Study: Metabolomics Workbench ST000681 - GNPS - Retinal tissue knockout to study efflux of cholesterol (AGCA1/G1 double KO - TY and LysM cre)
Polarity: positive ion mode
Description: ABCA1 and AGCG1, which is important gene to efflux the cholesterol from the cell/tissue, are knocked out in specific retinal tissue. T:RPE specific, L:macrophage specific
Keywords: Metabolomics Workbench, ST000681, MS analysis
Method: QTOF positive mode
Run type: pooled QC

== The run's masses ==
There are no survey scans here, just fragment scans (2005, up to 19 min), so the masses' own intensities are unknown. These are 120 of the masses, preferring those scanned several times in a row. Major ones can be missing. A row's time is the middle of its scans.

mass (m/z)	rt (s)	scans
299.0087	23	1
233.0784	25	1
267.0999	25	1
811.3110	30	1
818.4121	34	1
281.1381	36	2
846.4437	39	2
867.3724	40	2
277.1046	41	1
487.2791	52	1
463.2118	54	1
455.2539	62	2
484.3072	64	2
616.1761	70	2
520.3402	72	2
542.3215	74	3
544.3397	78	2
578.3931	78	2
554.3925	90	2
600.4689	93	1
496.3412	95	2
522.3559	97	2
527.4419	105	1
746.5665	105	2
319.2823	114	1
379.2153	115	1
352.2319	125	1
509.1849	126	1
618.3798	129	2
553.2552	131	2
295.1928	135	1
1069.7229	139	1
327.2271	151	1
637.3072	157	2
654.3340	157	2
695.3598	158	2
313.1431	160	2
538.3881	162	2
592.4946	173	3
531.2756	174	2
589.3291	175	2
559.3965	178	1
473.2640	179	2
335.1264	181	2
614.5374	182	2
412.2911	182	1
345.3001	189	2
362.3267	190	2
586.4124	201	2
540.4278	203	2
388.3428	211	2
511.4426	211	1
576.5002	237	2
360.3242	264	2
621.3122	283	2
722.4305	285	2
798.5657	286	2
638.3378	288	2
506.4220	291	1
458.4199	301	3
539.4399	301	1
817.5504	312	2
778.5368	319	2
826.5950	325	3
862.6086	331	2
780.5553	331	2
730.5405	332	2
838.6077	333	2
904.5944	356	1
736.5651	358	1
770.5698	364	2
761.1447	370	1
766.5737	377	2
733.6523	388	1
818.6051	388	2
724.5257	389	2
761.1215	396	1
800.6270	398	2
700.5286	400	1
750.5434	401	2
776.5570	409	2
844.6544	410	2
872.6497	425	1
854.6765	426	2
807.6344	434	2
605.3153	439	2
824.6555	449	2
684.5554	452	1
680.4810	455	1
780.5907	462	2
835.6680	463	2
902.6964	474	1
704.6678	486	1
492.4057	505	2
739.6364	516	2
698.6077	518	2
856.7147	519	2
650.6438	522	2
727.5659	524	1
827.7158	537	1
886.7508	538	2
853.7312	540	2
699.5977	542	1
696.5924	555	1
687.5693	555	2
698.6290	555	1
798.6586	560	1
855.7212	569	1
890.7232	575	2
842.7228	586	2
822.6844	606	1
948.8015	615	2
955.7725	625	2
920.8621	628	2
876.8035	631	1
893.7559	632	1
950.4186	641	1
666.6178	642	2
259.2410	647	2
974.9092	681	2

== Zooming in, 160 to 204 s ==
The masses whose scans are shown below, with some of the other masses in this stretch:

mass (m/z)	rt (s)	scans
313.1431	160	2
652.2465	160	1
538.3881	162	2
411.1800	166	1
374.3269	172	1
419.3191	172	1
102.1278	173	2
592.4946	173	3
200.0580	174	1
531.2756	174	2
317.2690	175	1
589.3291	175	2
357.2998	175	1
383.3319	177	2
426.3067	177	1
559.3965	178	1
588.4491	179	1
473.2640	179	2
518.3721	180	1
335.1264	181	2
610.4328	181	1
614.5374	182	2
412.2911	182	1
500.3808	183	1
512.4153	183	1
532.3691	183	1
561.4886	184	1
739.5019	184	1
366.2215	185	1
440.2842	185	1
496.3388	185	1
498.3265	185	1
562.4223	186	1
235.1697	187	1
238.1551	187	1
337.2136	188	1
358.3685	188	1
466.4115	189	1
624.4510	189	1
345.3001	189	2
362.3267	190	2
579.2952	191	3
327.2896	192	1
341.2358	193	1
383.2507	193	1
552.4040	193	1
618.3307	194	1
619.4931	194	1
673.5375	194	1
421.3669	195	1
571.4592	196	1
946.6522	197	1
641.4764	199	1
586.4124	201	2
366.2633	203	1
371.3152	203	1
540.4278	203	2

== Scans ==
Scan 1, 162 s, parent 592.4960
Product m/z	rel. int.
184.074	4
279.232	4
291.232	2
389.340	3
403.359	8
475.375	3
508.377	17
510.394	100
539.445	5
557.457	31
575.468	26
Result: Mass differences fit NH3 to 575.468, H2O + NH3 to 557.457. Best ion formula, uncertain: C36H66NO5+. A better scan would help confirm this. Much of the strong signal is not assigned to this ion.

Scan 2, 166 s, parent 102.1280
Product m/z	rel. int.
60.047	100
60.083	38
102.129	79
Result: Best ion formula, uncertain: C6H16N+. Much of the strong signal is not assigned to this ion.

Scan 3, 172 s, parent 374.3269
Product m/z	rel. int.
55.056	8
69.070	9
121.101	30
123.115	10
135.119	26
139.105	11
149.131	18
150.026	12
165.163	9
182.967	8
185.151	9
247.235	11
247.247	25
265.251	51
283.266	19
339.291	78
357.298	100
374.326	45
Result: Mass differences fit NH3 to 357.298. Fragments with one fitting formula: 165.163 C12H21+, 121.101 C9H13+, 69.070 C5H9+. No confident formula. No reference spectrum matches.

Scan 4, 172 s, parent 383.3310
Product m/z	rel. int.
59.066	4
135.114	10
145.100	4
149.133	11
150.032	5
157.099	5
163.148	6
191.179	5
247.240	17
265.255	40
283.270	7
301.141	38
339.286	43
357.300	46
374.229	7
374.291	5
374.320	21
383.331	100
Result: Fragments with one fitting formula: 163.148 C12H19+, 149.133 C11H17+. No confident formula. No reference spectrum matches.

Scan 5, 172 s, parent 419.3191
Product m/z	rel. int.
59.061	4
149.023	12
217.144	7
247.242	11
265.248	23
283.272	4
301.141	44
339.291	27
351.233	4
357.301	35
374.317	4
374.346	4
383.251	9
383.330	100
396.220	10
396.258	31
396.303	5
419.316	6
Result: Best ion formula, uncertain: C26H43O4+. The call may need more than this one scan. Much of the strong signal is not assigned to this ion.

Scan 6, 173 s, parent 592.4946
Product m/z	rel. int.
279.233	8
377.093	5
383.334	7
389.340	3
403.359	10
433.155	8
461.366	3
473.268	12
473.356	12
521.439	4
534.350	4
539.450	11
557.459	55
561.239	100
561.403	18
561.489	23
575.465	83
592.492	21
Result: Mass differences fit NH3 to 575.465, H2O + NH3 to 557.459. Best ion formula, uncertain: C36H66NO5+.

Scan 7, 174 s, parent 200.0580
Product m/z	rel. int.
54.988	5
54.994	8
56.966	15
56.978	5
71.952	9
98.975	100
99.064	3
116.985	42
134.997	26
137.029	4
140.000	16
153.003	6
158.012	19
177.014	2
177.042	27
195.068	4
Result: Probably not a sample metabolite as such: calcium adduct ion, CaC7H14NO3+. Confidence 0.80.

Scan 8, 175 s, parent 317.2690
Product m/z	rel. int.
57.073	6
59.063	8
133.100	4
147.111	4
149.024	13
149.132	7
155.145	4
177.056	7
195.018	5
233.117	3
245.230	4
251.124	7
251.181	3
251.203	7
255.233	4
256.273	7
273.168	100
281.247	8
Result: Likely formula C18H36O4 ([M+H]+, ion C18H37O4+). Much of the strong signal is not assigned to this ion.

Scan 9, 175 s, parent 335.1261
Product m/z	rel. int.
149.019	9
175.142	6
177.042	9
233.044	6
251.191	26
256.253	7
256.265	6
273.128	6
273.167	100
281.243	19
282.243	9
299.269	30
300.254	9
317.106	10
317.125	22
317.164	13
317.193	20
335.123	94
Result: The ion is C19H20NaO4+. This ion alone may not settle the call. Much of the strong signal is not assigned to this ion.

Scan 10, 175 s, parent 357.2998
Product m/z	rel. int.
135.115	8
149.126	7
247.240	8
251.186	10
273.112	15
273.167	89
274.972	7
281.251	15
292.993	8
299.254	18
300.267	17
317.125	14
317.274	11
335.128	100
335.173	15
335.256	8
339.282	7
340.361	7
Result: Best ion formula, uncertain: C21H41O4+. A better scan would help confirm this. Much of the strong signal is not assigned to this ion.

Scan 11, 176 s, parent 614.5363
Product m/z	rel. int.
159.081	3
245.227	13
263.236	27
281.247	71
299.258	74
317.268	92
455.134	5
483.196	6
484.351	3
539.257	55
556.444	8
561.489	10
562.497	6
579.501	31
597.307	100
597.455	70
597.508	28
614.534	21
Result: Mass differences fit NH3 to 597.508. The ion is C36H72NO6+. Confidence 0.95.

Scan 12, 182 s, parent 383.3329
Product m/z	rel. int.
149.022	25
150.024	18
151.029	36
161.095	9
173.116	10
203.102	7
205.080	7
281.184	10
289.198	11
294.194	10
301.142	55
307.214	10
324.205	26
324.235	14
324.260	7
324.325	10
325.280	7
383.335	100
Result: Mass differences fit C3H9N to 324.260. No confident formula. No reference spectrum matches.

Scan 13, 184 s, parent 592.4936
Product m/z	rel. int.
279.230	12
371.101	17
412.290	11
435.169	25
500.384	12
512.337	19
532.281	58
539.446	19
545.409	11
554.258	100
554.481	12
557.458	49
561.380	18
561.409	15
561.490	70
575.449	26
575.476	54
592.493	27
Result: Mass differences fit H2O + NH3 to 557.458. Best ion formula, uncertain: C36H66NO5+.

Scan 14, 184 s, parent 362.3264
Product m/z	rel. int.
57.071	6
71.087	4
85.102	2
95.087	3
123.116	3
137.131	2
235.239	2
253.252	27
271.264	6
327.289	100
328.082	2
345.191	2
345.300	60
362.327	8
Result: The ion is C20H44NO4+. Confidence 1.00. Class: Glycerolipids.

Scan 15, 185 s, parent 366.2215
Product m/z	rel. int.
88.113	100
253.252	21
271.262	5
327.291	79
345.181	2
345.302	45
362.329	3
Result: Best ion formula, uncertain: C19H32N3O2S+. Much of the strong signal is not assigned to this ion.

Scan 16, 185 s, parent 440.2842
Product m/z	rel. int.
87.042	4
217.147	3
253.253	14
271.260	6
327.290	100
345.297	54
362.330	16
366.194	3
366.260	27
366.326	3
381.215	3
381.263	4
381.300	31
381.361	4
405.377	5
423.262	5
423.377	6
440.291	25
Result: Ranked ion formulas (unconfirmed): C24H42NO4S+ 0.29. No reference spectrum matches.

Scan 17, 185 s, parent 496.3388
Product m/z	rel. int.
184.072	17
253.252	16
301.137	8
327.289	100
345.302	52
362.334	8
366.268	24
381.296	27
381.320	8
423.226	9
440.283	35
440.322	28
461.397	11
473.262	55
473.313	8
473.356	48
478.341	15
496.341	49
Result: Best ion formula, uncertain: C24H51NO7P+. The call may need more than this one scan.

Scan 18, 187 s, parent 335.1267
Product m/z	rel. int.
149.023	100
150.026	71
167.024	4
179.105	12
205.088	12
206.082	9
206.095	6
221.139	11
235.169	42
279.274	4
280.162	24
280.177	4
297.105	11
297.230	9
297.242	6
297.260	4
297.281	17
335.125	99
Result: The ion is C19H20NaO4+. This ion alone may not settle the call.

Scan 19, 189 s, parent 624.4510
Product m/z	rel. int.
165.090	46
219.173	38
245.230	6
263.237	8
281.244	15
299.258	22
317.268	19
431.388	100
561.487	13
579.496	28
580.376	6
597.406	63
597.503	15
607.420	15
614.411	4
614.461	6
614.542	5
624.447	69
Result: Likely formula C35H58O8 ([M+NH4]+, ion C35H62NO8+). A better scan would help confirm this. Confidence 0.78.
Ranked candidates for C35H58O8 [M+NH4]+:
Cc1c(C)c2c(c(C)c1OC1OC(C(=O)O)C(O)C(O)C1O)CCC(C)(CCCC(C)CCCC(C)CCCC(C)C)O2 (in silico) (16%)
none of these (84%)

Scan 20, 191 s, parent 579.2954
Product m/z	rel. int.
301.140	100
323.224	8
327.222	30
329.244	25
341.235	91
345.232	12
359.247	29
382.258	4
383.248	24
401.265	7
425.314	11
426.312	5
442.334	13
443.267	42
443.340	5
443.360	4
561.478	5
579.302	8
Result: Best ion formula, uncertain: C32H44NaO8+. A better scan would help confirm this.

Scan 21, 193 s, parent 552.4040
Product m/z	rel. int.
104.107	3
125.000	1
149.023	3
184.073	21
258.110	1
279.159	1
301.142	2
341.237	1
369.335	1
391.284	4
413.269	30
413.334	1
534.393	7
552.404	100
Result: [M+H]+ of LPC 20:0, C28H58NO7P (rule-based lipid annotation).

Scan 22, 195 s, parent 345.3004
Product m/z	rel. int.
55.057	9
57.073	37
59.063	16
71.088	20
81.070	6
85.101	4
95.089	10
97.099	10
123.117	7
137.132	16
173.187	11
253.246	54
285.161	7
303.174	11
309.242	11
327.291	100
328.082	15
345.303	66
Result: Fragments with one fitting formula: 137.132 C10H17+, 123.117 C9H15+, 81.070 C6H9+. No confident formula. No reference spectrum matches.

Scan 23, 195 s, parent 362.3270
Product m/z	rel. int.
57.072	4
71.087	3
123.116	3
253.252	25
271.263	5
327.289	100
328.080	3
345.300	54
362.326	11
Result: Mass differences fit NH3 to 345.300, H2O + NH3 to 327.289. Probably MG 17:0, C20H40O4, as [M+NH4]+. Confidence 0.83.

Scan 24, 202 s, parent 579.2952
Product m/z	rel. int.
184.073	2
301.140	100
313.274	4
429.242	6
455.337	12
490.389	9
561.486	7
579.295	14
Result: The ion is C32H44NaO8+. Confidence 0.96.

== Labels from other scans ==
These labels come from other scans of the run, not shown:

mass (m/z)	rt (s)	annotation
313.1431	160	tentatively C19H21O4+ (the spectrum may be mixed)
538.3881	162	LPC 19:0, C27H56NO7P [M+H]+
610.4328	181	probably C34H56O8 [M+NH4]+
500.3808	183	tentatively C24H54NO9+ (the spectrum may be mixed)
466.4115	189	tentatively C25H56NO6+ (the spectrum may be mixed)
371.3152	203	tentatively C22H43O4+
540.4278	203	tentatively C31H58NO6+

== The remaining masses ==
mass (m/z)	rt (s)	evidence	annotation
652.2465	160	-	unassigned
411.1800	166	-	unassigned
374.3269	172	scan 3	unassigned
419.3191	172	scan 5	tentatively C26H43O4+ (the spectrum may be mixed)
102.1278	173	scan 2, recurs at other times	tentatively C6H16N+ (the spectrum may be mixed) (perhaps background, or a peak's tail)
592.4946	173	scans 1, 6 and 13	tentatively C36H66NO5+ (the spectrum may be mixed)
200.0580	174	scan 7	probably a calcium adduct ion
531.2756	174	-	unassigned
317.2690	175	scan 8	probably C18H36O4 [M+H]+ (the spectrum may be mixed)
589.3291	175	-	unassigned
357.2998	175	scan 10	tentatively C21H41O4+ (the spectrum may be mixed)
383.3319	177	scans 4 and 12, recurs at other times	unassigned (perhaps background, or a peak's tail)
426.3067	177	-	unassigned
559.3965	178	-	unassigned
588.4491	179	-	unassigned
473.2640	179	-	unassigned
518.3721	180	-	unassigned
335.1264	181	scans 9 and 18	probably C19H20NaO4+ (the spectrum may be mixed)
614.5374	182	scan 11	C36H72NO6+
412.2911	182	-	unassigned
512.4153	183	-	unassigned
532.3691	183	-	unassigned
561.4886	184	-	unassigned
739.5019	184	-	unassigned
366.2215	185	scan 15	tentatively C19H32N3O2S+ (the spectrum may be mixed)
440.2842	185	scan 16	unassigned
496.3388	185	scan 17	tentatively C24H51NO7P+
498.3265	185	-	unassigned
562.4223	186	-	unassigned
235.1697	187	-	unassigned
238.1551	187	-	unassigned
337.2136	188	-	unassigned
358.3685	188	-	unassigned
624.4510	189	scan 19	probably C35H58O8 [M+NH4]+
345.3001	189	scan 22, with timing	probably [M+H]+ of the molecule that gives 362.3267 (likely MG 17:0)
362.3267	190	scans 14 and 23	likely MG 17:0, C20H40O4 [M+NH4]+
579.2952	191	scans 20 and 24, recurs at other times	tentatively C32H44NaO8+ (perhaps background, or a peak's tail)
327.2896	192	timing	probably [M+H-H2O]+ of the molecule that gives 362.3267 (likely MG 17:0)
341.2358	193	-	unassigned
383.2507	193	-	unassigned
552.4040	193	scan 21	LPC 20:0, C28H58NO7P [M+H]+
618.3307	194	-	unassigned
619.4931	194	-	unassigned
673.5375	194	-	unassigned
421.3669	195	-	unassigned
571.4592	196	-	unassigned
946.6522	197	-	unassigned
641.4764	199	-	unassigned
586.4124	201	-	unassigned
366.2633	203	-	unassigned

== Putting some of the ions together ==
- At 190 s, 3 masses probably come from one molecule, likely MG 17:0 (C20H40O4): 362.3267 [M+NH4]+, 345.3001 [M+H]+ and 327.2896 [M+H-H2O]+.